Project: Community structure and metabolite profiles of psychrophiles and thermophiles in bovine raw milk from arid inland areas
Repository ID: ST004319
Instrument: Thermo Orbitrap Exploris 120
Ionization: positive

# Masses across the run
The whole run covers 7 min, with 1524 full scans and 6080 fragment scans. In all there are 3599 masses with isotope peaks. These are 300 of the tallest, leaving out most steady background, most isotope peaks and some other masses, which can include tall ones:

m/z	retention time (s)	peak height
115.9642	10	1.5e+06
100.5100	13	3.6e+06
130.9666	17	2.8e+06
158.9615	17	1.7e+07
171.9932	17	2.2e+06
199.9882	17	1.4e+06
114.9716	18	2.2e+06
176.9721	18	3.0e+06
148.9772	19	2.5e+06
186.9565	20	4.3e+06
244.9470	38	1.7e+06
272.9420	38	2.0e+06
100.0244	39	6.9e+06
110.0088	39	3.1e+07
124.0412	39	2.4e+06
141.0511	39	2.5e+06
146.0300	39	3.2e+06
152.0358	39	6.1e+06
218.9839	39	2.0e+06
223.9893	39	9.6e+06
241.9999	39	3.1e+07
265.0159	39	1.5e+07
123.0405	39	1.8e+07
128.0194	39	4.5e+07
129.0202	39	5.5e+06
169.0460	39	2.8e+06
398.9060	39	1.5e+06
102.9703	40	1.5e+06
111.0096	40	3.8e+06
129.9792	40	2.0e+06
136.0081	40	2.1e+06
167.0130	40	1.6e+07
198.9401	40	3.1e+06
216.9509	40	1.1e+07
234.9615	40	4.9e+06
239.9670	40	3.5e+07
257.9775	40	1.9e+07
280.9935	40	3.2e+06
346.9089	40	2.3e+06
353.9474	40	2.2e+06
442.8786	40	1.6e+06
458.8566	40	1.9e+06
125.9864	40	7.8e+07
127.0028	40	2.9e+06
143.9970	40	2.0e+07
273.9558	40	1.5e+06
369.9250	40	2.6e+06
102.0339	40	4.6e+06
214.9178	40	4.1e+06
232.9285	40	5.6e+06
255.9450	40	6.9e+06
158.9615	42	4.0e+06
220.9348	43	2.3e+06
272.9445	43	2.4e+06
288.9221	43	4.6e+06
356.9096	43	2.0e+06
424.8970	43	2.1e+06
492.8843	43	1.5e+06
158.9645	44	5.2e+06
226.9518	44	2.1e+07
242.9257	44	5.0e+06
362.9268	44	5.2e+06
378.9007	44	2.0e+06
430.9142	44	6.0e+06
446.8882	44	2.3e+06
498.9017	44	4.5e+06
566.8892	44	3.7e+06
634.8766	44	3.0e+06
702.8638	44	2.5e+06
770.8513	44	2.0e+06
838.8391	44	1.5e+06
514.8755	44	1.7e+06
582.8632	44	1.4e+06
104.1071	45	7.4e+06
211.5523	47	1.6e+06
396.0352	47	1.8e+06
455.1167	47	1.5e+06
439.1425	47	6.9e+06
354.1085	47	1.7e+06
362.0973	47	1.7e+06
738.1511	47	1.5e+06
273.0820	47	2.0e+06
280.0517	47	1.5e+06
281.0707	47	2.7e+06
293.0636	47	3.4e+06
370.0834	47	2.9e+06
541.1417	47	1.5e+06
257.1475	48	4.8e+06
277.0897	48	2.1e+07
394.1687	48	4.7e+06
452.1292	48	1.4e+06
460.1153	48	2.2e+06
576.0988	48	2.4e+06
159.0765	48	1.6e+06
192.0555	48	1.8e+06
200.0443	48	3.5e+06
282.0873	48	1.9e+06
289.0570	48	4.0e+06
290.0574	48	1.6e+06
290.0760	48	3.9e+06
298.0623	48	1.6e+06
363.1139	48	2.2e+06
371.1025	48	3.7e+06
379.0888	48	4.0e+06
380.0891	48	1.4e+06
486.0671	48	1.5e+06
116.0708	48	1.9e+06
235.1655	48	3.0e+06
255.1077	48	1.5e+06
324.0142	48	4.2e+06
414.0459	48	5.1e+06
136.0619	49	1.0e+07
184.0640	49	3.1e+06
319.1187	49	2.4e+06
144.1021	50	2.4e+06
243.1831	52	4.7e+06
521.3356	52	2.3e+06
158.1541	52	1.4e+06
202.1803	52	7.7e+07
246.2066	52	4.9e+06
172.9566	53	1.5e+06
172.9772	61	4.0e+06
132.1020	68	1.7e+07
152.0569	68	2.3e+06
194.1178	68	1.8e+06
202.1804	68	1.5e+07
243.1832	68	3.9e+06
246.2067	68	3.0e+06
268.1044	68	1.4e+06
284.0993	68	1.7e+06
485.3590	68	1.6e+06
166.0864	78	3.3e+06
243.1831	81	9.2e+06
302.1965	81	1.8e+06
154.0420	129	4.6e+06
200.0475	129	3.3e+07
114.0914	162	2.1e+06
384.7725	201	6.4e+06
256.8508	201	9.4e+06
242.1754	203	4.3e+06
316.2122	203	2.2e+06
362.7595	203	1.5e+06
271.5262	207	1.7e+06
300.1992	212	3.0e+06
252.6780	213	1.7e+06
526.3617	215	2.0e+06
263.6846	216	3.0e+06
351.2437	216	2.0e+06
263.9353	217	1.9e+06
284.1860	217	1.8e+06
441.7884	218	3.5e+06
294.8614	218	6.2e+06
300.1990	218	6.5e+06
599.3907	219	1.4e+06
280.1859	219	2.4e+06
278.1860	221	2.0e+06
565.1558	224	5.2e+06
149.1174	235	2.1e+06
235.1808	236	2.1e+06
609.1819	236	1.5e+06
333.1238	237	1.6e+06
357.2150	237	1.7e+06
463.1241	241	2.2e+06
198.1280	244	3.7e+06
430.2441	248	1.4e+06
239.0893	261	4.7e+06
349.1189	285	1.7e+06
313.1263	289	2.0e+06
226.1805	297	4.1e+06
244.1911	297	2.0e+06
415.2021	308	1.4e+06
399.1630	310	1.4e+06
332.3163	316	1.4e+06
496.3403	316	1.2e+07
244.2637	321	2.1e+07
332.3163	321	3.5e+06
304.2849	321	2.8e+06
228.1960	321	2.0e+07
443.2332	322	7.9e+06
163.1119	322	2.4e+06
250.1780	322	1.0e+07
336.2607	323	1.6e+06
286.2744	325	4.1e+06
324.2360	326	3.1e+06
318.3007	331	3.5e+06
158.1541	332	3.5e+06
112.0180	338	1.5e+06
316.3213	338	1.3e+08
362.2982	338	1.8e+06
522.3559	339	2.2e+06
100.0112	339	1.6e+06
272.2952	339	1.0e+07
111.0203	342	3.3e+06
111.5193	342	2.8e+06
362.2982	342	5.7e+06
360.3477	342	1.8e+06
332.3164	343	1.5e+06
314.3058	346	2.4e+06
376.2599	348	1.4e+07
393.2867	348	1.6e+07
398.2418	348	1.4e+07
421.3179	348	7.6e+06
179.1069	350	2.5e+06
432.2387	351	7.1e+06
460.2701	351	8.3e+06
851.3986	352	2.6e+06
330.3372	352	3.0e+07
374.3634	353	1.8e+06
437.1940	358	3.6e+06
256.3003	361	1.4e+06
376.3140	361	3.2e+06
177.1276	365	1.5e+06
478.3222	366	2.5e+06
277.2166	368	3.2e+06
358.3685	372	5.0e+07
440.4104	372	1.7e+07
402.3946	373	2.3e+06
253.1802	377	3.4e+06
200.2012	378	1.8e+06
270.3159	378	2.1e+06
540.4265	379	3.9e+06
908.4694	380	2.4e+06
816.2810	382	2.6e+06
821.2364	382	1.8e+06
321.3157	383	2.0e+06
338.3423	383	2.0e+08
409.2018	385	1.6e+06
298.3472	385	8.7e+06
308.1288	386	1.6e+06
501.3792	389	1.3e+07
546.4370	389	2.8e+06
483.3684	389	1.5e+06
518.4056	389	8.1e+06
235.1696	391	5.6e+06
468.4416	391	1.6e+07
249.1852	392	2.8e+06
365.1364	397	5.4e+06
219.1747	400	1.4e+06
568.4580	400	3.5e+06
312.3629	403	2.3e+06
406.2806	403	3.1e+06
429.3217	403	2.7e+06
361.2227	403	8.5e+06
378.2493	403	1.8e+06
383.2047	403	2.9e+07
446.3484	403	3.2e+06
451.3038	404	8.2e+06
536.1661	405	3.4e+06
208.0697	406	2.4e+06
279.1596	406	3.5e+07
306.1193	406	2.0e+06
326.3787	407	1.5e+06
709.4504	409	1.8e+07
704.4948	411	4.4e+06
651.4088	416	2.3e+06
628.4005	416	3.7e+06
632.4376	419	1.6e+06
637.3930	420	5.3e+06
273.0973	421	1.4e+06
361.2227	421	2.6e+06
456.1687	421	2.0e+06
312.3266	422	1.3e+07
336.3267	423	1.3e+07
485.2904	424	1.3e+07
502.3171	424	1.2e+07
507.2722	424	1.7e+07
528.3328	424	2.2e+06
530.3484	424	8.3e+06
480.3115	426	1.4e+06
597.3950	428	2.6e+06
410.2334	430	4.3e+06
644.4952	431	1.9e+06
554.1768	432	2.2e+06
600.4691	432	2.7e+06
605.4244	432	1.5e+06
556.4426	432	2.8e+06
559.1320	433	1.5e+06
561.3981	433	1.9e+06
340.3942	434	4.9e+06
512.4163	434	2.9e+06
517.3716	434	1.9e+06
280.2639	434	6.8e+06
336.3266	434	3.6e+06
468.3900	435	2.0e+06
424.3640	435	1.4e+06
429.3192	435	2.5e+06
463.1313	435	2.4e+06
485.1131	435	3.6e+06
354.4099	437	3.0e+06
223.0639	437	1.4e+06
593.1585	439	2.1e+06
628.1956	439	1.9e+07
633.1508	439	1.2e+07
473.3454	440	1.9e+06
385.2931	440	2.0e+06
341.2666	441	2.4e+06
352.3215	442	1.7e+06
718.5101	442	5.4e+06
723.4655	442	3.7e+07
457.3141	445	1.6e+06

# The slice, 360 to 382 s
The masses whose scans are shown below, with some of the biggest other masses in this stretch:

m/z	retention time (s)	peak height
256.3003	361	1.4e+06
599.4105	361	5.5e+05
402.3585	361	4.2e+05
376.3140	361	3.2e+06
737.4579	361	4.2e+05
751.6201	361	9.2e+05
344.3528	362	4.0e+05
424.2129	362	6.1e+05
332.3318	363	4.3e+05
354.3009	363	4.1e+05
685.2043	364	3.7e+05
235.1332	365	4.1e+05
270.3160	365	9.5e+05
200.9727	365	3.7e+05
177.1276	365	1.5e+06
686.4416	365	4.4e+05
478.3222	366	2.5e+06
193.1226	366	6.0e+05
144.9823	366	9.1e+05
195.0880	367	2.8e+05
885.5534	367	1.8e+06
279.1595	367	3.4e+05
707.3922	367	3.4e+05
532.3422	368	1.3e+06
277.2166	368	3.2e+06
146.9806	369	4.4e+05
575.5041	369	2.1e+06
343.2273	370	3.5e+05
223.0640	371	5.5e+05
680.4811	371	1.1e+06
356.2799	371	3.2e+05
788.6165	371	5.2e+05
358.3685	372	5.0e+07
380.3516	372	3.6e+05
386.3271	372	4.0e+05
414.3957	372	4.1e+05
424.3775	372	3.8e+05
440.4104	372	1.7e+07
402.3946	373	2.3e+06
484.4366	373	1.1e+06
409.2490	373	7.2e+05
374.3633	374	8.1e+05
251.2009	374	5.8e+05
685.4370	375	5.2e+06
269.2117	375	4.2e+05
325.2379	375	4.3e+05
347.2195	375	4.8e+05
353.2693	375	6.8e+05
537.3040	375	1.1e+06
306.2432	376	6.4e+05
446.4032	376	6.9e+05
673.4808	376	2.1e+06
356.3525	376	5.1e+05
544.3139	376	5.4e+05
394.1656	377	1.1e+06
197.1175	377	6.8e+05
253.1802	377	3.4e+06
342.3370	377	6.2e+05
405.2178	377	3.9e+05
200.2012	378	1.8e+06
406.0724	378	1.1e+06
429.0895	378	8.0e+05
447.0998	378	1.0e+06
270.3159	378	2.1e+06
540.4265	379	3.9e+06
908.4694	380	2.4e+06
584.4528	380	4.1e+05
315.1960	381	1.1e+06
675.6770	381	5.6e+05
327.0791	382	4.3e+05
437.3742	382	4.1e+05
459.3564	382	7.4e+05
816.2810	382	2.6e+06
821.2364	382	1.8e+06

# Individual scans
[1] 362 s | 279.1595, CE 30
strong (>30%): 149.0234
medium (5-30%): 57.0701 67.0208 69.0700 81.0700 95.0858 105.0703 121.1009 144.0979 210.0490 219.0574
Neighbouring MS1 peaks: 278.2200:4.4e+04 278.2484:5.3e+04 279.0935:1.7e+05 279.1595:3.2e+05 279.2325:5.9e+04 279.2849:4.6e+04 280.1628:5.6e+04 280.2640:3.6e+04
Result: Likely Dibutyl phthalate, CCCCOC(=O)c1ccccc1C(=O)OCCCC or a close isomer (C16H22O4, [M+H]+). (p = 0.77).
Annotated peaks: 149.0234 C8H5O3+ loss of C8H18O | 121.1009 C9H13+ loss of C7H10O4 | 105.0703 C8H9+ loss of C8H14O4 | 95.0858 C7H11+ loss of C9H12O4 | 81.0700 C6H9+ loss of C10H14O4 | 69.0700 C5H9+ | 57.0701 C4H9+

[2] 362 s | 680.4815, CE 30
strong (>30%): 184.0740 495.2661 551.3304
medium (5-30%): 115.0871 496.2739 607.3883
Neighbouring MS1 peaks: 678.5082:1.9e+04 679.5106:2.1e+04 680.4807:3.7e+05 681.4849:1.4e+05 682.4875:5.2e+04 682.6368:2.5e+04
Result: Best ion formula, uncertain: C42H67NO4P+. (p = 0.66).
Annotated peaks: 551.3304 C34H48O4P+ loss of C8H19N | 496.2739 C30H41O4P+• | 495.2661 C30H40O4P+ loss of C12H27N | 184.0740 C5H15NO4P+

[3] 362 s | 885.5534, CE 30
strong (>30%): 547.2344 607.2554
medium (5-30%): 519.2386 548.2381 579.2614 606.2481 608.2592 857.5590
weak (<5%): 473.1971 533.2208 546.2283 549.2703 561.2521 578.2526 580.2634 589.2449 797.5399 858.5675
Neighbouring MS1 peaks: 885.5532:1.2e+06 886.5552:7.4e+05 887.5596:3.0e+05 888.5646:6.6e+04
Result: Tentatively Pheophytin-b, C=Cc1c(C)c2cc3nc(c4c5[nH]c(cc6nc(cc1[nH]2)C(C=O)=C6CC)c(C)c5C(=O)C4C(=O)OC)C(CCC(=O)OCC=C(C)CCCC(C)CCCC(C)CCCC(C)C)C3C or a related isomer (C55H72N4O6, [M+H]+). (p = 0.65).
Annotated peaks: 857.5590 C54H73N4O5+ loss of CO | 607.2554 C35H35N4O6+ | 606.2481 C35H34N4O6+• | 579.2614 C34H35N4O5+ | 547.2344 C33H31N4O4+ | 519.2386 C32H31N4O3+

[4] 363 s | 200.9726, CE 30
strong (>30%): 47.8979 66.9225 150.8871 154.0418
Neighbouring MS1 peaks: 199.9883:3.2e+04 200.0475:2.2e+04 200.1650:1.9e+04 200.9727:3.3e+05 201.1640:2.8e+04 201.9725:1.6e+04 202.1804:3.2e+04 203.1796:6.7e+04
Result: Reads as inorganic or metal-containing ion. (p = 0.65)

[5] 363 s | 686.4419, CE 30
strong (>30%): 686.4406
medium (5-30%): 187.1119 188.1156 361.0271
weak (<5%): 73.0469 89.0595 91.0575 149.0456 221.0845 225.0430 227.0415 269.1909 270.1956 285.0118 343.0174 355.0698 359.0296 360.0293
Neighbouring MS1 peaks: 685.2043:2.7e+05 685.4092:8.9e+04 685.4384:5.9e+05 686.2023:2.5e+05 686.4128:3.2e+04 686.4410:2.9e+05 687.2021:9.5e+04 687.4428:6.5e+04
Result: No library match. Formula: undetermined. Fragments with one fitting formula: 149.0456 C6H5N4O+, 89.0595 C4H9O2+. The spectrum may be mixed.

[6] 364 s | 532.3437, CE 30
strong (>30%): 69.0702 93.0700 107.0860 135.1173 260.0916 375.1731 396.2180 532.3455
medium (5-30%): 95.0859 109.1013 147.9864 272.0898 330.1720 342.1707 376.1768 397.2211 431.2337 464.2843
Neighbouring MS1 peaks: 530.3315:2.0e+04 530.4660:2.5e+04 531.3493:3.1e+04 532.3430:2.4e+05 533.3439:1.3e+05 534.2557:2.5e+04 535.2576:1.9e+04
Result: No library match. Formula: undetermined. Fragments with one fitting formula: 135.1173 C10H15+, 109.1013 C8H13+, 107.0860 C8H11+, 95.0859 C7H11+, 93.0700 C7H9+, 69.0702 C5H9+.

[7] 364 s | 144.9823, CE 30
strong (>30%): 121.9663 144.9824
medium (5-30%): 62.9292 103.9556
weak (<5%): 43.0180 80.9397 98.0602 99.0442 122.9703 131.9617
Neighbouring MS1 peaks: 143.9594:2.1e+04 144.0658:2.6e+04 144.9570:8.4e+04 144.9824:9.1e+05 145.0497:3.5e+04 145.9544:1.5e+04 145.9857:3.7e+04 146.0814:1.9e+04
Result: Reads as inorganic or metal-containing ion. (p = 0.80)

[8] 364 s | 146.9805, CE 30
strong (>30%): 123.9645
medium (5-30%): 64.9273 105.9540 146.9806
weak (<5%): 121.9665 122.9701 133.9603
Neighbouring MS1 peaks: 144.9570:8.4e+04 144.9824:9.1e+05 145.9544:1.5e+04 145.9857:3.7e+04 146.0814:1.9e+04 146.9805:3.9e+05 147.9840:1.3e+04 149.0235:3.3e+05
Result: Probably not a sample metabolite as such: magnesium adduct ion, MgC2H4N2O2Cl+. (p = 0.69)

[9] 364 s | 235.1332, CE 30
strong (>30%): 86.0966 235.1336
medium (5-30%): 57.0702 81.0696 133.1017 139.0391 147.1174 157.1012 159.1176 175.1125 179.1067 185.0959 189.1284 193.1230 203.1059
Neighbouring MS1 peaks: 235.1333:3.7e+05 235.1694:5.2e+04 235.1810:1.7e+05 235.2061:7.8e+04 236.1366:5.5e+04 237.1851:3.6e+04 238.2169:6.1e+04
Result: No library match. Formula: undetermined. Losses from the precursor: CH2O2 to 189.1284, C2H4O2 to 175.1125. Fragments with one fitting formula: 157.1012 C12H13+, 147.1174 C11H15+, 139.0391 C7H7O3+, 133.1017 C10H13+, 86.0966 C5H12N+, 81.0696 C6H9+, 57.0702 C4H9+. Commonly read as 86.0966 (leucine or isoleucine immonium), though other structures fit.

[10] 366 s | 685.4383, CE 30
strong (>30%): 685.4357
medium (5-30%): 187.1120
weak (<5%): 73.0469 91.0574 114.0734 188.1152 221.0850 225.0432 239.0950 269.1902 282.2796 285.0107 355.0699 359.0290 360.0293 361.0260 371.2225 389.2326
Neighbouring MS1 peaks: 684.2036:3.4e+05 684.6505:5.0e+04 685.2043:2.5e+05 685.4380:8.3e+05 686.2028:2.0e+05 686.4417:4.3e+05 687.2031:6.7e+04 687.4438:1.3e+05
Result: Reads as siloxane background ion. A better scan would help confirm this. (p = 0.93)

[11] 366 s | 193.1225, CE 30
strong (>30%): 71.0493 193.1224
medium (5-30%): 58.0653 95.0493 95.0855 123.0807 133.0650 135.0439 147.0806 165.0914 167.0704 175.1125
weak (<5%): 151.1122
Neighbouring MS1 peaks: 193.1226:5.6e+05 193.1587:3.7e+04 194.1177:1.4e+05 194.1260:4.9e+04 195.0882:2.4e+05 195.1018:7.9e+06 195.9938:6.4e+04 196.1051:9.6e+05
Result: The ion is C12H17O2+. (p = 1.00).
Annotated peaks: 193.1224 precursor | 175.1125 C12H15O+ loss of H2O | 165.0914 C10H13O2+ loss of C2H4 | 151.1122 C10H15O+ loss of C2H2O | 147.0806 C10H11O+ loss of C2H6O | 135.0439 C8H7O2+ loss of C4H10 | 133.0650 C9H9O+ loss of C3H8O | 123.0807 C8H11O+ loss of C4H6O | 95.0855 C7H11+ loss of C5H6O2 | 95.0493 C6H7O+ loss of C6H10O | 71.0493 C4H7O+ loss of C8H10O

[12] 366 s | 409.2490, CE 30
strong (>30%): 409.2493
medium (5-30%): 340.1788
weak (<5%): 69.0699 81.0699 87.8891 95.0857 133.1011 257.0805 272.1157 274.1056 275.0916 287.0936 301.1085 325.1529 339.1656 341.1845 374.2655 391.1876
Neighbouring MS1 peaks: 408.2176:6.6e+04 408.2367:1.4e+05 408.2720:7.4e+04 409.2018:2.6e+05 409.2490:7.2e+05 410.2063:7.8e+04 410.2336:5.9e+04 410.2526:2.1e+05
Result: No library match. Formula: undetermined. Fragments with one fitting formula: 133.1011 C10H13+, 95.0857 C7H11+, 81.0699 C6H9+, 69.0699 C5H9+.

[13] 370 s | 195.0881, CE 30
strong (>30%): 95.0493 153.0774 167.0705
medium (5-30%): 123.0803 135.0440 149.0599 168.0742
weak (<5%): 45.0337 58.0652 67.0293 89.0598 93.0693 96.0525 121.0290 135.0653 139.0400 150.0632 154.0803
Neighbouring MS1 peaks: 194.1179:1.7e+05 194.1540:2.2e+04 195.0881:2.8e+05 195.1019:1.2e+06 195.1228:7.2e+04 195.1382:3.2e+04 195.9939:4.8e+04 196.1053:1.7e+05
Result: Best ion formula, uncertain: C8H11N4O2+. The spectrum may be mixed.

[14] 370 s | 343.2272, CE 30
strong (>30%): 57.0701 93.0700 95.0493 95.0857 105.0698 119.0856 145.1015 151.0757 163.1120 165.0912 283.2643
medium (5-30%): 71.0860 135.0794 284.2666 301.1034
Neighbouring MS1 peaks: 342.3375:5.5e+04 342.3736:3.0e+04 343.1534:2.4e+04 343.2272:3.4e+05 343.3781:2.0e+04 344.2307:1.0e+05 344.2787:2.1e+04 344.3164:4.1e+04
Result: Best ion formula, uncertain: C22H31O3+. (p = 0.88).
Annotated peaks: 165.0912 C10H13O2+ loss of C12H18O | 163.1120 C11H15O+ loss of C11H16O2 | 151.0757 C9H11O2+ loss of C13H20O | 145.1015 C11H13+ loss of C11H18O3 | 119.0856 C9H11+ | 105.0698 C8H9+ | 95.0857 C7H11+ | 95.0493 C6H7O+ | 93.0700 C7H9+ | 71.0860 C5H11+ | 57.0701 C4H9+

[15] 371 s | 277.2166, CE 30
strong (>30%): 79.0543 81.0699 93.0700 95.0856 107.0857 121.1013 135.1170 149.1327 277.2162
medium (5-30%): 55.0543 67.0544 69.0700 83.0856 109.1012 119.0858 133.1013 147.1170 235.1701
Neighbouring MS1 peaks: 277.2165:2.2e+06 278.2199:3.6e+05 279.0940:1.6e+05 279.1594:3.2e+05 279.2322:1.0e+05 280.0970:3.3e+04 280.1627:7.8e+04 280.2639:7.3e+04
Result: The ion is C18H29O2+. (p = 1.00).
Annotated peaks: 277.2162 precursor | 235.1701 C15H23O2+ loss of C3H6 | 149.1327 C11H17+ loss of C7H12O2 | 147.1170 C11H15+ loss of C7H14O2 | 135.1170 C10H15+ loss of C8H14O2 | 133.1013 C10H13+ loss of C8H16O2 | 121.1013 C9H13+ loss of C9H16O2 | 119.0858 C9H11+ loss of C9H18O2 | 109.1012 C8H13+ loss of C10H16O2 | 107.0857 C8H11+ loss of C10H18O2 | 95.0856 C7H11+ loss of C11H18O2 | 93.0700 C7H9+ loss of C11H20O2 | 83.0856 C6H11+ loss of C12H18O2 | 81.0699 C6H9+ loss of C12H20O2 | 79.0543 C6H7+ loss of C12H22O2 | 69.0700 C5H9+ | 67.0544 C5H7+ | 55.0543 C4H7+

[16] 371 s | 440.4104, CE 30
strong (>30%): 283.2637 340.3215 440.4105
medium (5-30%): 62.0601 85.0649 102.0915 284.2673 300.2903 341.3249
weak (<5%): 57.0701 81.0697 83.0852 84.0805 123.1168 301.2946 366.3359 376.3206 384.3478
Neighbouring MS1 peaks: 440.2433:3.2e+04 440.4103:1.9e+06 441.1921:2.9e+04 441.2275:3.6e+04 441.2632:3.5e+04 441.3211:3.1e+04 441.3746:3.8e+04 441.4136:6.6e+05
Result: Ion C27H54NO3+, likely [M+H]+ of C27H53NO3; structure open. (p = 0.97). Class: Fatty Acyls.
Annotated peaks: 440.4105 precursor | 340.3215 C21H42NO2+ loss of C6H12O | 300.2903 C18H38NO2+ loss of C9H16O | 283.2637 C18H35O2+ loss of C9H19NO | 123.1168 C9H15+ | 102.0915 C5H12NO+ | 85.0649 C5H9O+ | 62.0601 C2H8NO+
Structure candidates for C27H53NO3 [M+H]+, most likely first: 0.20 CCCCCCCCCCCCCCCC(=O)OCCN1C(C)(C)CC(O)CC1(C)C (in silico) | 0.80 none of these

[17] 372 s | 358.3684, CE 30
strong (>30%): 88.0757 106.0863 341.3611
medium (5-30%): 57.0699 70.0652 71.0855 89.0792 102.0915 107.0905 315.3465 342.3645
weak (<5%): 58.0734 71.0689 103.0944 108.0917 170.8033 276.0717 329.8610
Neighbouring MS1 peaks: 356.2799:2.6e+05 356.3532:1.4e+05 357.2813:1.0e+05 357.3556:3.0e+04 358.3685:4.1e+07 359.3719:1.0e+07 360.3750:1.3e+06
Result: The ion is C22H48NO2+. (p = 1.00).
Annotated peaks: 71.0855 C5H11+ | 57.0699 C4H9+

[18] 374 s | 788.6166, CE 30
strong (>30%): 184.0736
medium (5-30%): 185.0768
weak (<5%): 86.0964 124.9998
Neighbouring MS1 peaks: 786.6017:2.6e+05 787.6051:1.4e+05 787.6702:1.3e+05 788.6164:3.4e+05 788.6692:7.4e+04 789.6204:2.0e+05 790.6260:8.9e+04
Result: Lipid PC 36:1 (C44H86NO8P, [M+H]+); chains and positions are not fixed. (p = 0.95).
Annotated peaks: 184.0736 C5H15NO4P+ | 86.0964 C5H12N+

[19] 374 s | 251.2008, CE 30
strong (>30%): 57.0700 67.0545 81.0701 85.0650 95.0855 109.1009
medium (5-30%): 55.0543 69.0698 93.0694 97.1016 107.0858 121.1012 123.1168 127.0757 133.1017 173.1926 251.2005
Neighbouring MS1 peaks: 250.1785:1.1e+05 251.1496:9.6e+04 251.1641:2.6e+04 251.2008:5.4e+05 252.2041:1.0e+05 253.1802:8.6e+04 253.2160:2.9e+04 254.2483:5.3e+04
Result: The ion is C16H27O2+. (p = 1.00).
Annotated peaks: 251.2005 precursor | 133.1017 C10H13+ loss of C6H14O2 | 127.0757 C7H11O2+ loss of C9H16 | 123.1168 C9H15+ loss of C7H12O2 | 121.1012 C9H13+ loss of C7H14O2 | 109.1009 C8H13+ loss of C8H14O2 | 107.0858 C8H11+ loss of C8H16O2 | 97.1016 C7H13+ loss of C9H14O2 | 95.0855 C7H11+ loss of C9H16O2 | 93.0694 C7H9+ loss of C9H18O2 | 85.0650 C5H9O+ loss of C11H18O | 81.0701 C6H9+ loss of C10H18O2 | 69.0698 C5H9+ loss of C11H18O2 | 67.0545 C5H7+ loss of C11H20O2 | 57.0700 C4H9+ loss of C12H18O2 | 55.0543 C4H7+ loss of C12H20O2

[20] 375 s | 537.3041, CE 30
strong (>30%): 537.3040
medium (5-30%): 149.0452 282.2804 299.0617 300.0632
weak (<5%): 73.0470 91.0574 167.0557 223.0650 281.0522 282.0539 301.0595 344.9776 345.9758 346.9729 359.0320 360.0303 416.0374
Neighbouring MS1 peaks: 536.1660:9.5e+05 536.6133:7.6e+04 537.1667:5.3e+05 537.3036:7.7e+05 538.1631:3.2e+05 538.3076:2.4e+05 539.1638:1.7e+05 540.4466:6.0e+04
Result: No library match. Formula: undetermined.

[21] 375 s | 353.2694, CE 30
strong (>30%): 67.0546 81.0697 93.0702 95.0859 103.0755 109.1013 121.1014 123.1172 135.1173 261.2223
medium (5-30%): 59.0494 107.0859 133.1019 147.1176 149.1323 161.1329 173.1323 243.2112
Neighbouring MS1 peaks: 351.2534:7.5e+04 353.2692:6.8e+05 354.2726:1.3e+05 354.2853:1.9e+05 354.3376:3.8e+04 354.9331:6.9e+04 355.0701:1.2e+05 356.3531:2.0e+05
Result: C21H36O4, [M+H]+: MG 18:3 or an isomer (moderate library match).
Annotated peaks: 261.2223 C18H29O+ loss of C3H8O3 | 173.1323 C13H17+ | 149.1323 C11H17+ | 135.1173 C10H15+ | 133.1019 C10H13+ | 123.1172 C9H15+ | 121.1014 C9H13+ | 109.1013 C8H13+ | 107.0859 C8H11+ | 103.0755 C5H11O2+ | 95.0859 C7H11+ | 93.0702 C7H9+ | 81.0697 C6H9+ | 67.0546 C5H7+ | 59.0494 C3H7O+

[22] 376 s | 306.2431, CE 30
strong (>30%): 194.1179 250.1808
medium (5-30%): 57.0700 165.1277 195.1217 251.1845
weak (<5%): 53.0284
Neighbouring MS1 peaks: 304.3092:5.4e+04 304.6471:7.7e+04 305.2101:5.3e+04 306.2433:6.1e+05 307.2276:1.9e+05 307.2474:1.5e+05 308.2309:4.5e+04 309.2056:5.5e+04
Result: The ion is C19H32NO2+. (p = 1.00).
Annotated peaks: 250.1808 C15H24NO2+ loss of C4H8 | 194.1179 C11H16NO2+ loss of C8H16 | 165.1277 C11H17O+ loss of C8H15NO | 57.0700 C4H9+

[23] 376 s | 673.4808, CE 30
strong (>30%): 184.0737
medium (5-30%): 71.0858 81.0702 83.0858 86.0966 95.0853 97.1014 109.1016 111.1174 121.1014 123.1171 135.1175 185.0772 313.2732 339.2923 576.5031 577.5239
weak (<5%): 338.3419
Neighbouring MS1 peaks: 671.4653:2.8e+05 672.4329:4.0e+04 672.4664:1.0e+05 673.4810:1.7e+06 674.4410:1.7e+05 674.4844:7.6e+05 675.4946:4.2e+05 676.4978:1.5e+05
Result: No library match. Formula candidates: C39H65N2O7+ 0.13. Fragments with one fitting formula: 123.1171 C9H15+, 121.1014 C9H13+, 111.1174 C8H15+, 109.1016 C8H13+, 97.1014 C7H13+, 95.0853 C7H11+, 86.0966 C5H12N+, 83.0858 C6H11+, 81.0702 C6H9+, 71.0858 C5H11+.

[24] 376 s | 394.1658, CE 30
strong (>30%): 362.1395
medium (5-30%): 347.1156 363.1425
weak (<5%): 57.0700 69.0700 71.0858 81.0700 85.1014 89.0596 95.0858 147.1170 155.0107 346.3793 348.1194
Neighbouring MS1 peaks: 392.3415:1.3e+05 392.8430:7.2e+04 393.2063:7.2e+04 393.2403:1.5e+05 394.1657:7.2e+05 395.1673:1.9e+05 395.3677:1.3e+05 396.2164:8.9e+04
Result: Best ion formula, uncertain: C23H24NO5+. (p = 0.53).
Annotated peaks: 362.1395 C22H20NO4+ loss of CH4O | 347.1156 C21H17NO4+•

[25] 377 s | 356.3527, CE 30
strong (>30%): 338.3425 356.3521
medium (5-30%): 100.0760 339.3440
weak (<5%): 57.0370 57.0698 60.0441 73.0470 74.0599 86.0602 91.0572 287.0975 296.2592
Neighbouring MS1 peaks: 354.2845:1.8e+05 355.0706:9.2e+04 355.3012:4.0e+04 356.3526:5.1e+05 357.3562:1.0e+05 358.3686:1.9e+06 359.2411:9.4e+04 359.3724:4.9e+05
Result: Ion C22H46NO2+, likely [M+H]+ of C22H45NO2; structure open. (p = 0.96).
Annotated peaks: 356.3521 precursor | 338.3425 C22H44NO+ loss of H2O | 100.0760 C5H10NO+

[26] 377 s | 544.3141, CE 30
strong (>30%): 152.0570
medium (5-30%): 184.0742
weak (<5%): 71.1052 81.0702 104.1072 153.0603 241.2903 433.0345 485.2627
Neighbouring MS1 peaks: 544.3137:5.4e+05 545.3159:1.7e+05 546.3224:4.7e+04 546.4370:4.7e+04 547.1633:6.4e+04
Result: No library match. Formula: undetermined.

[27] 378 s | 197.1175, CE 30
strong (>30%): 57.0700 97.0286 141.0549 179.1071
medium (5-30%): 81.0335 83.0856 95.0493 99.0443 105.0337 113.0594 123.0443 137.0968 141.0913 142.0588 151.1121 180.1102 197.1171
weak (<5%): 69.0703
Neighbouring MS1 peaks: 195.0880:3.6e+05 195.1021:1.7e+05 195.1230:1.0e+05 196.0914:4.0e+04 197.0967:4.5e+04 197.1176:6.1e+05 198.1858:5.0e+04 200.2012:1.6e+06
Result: The ion is C11H17O3+. (p = 1.00).
Annotated peaks: 197.1171 precursor | 179.1071 C11H15O2+ loss of H2O | 151.1121 C10H15O+ loss of CH2O2 | 141.0913 C8H13O2+ loss of C3H4O | 141.0549 C7H9O3+ loss of C4H8 | 137.0968 C9H13O+ loss of C2H4O2 | 123.0443 C7H7O2+ loss of C4H10O | 113.0594 C6H9O2+ loss of C5H8O | 105.0337 C7H5O+ | 99.0443 C5H7O2+ loss of C6H10O | 97.0286 C5H5O2+ loss of C6H12O | 95.0493 C6H7O+ loss of C5H10O2 | 83.0856 C6H11+ loss of C5H6O3 | 81.0335 C5H5O+ loss of C6H12O2 | 69.0703 C5H9+ loss of C6H8O3 | 57.0700 C4H9+ loss of C7H8O3

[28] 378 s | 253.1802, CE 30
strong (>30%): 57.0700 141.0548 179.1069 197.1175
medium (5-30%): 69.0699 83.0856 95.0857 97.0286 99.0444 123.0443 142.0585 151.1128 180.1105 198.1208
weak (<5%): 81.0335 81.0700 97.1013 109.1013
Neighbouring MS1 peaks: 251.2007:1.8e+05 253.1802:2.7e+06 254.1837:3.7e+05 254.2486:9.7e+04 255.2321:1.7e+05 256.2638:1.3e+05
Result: Ion C15H25O3+, likely [M+H]+ of C15H24O3; structure open. (p = 0.93).
Annotated peaks: 197.1175 C11H17O3+ loss of C4H8 | 179.1069 C11H15O2+ loss of C4H10O | 151.1128 C10H15O+ loss of C5H10O2 | 141.0548 C7H9O3+ loss of C8H16 | 123.0443 C7H7O2+ loss of C8H18O | 109.1013 C8H13+ loss of C7H12O3 | 99.0444 C5H7O2+ loss of C10H18O | 97.1013 C7H13+ loss of C8H12O3 | 97.0286 C5H5O2+ loss of C10H20O | 95.0857 C7H11+ loss of C8H14O3 | 83.0856 C6H11+ loss of C9H14O3 | 81.0700 C6H9+ loss of C9H16O3 | 81.0335 C5H5O+ loss of C10H20O2 | 69.0699 C5H9+ loss of C10H16O3 | 57.0700 C4H9+ loss of C11H16O3
Structure candidates for C15H24O3 [M+H]+, most likely first: 0.09 5,7-ditert-butyl-8-oxabicyclo[3.2.1]octane-3,6-dione, CC(C)(C)C1C(=O)C2(C(C)(C)C)CC(=O)CC1O2 | 0.04 CC(C)(C)CC(=O)C=CC=CC(=O)OC(C)(C)C (in silico) | 0.87 none of these

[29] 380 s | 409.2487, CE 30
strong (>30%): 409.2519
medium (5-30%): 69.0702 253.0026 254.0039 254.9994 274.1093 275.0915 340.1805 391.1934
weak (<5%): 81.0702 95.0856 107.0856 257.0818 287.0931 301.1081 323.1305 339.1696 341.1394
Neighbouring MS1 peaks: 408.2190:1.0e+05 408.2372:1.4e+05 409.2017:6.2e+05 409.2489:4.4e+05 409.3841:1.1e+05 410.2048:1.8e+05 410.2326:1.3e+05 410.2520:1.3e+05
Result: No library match. Formula: undetermined. Fragments with one fitting formula: 107.0856 C8H11+, 95.0856 C7H11+, 81.0702 C6H9+, 69.0702 C5H9+. The spectrum may be mixed.

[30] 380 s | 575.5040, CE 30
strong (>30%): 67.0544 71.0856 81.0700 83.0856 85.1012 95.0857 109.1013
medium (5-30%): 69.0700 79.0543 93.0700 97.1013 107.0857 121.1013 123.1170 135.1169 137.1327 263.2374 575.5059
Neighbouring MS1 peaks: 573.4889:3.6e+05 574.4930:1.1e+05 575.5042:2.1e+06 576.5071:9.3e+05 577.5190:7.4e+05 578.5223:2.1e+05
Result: The ion is C37H67O4+. (p = 1.00).
Annotated peaks: 575.5059 precursor | 263.2374 C18H31O+ | 137.1327 C10H17+ | 135.1169 C10H15+ | 123.1170 C9H15+ | 121.1013 C9H13+ | 109.1013 C8H13+ | 107.0857 C8H11+ | 97.1013 C7H13+ | 95.0857 C7H11+ | 93.0700 C7H9+ | 85.1012 C6H13+ | 83.0856 C6H11+ | 81.0700 C6H9+ | 79.0543 C6H7+ | 71.0856 C5H11+ | 69.0700 C5H9+ | 67.0544 C5H7+

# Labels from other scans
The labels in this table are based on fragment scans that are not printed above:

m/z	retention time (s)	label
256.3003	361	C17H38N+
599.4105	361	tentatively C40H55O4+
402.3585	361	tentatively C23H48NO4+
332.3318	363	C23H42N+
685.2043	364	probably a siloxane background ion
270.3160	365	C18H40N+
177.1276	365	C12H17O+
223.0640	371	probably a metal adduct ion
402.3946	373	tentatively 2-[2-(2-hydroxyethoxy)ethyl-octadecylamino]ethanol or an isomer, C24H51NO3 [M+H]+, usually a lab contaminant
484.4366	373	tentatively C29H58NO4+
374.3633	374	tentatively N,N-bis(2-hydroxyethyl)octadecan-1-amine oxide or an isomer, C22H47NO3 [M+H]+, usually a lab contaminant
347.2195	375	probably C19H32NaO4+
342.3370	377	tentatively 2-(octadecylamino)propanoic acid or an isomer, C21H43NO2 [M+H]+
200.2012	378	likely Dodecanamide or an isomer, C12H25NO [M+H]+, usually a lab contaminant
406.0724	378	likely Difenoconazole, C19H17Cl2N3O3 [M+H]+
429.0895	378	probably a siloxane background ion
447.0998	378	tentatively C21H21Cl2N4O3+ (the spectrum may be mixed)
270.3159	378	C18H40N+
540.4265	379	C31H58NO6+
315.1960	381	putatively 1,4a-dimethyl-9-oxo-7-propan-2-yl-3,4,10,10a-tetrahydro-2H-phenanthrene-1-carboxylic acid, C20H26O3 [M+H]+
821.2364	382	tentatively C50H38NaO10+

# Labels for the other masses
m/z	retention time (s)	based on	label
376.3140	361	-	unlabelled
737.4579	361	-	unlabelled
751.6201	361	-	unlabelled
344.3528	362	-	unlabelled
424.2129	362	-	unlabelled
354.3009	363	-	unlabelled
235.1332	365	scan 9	unlabelled
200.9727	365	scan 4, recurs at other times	probably an inorganic or metal-containing ion (perhaps background, or a peak's tail)
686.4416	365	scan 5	unlabelled
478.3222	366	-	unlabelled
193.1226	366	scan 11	C12H17O2+
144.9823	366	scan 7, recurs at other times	probably an inorganic or metal-containing ion (perhaps background, or a peak's tail)
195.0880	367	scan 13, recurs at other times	tentatively C8H11N4O2+ (the spectrum may be mixed) (perhaps background, or a peak's tail)
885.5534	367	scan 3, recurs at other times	tentatively Pheophytin-b or an isomer, C55H72N4O6 [M+H]+ (perhaps background, or a peak's tail)
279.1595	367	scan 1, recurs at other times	likely Dibutyl phthalate or an isomer, C16H22O4 [M+H]+, usually a lab contaminant (perhaps background, or a peak's tail)
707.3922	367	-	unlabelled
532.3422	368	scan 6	unlabelled
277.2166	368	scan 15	C18H29O2+
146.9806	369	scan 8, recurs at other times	probably a magnesium adduct ion (perhaps background, or a peak's tail)
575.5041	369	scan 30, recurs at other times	C37H67O4+ (perhaps background, or a peak's tail)
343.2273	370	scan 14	tentatively C22H31O3+
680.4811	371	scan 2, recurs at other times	tentatively C42H67NO4P+ (perhaps background, or a peak's tail)
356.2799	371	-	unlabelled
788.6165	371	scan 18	PC 36:1, C44H86NO8P [M+H]+
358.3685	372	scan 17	C22H48NO2+
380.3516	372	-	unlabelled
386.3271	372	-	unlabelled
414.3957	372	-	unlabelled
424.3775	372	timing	probably [M+Na]+ of the molecule that gives 402.3946 (C24H51NO3), usually a lab contaminant
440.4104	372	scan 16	probably C27H53NO3 [M+H]+
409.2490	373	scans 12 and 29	unlabelled
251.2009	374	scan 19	C16H27O2+
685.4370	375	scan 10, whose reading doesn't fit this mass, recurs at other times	unlabelled (perhaps background, or a peak's tail)
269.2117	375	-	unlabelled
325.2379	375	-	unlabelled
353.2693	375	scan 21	tentatively MG 18:3 or an isomer, C21H36O4 [M+H]+
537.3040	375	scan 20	unlabelled
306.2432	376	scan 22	C19H32NO2+
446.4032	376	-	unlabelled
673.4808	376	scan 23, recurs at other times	unlabelled (perhaps background, or a peak's tail)
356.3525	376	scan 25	probably C22H45NO2 [M+H]+
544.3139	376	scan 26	unlabelled
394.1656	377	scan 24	tentatively C23H24NO5+
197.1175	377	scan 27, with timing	C11H17O3+, probably an in-source fragment of the molecule that gives 253.1802 (C15H24O3)
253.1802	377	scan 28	probably C15H24O3 [M+H]+
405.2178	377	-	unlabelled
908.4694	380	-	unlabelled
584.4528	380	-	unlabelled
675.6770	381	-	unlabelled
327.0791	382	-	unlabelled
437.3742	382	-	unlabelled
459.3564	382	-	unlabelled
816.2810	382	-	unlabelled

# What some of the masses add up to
- At 373 s, 2 masses probably come from one molecule, tentatively 2-[2-(2-hydroxyethoxy)ethyl-octadecylamino]ethanol or an isomer (C24H51NO3), usually a lab contaminant: 402.3946 [M+H]+ and 424.3775 [M+Na]+.
- At 377 s, 2 masses probably come from one molecule, C15H24O3: 253.1802 [M+H]+ and 197.1175 fragment.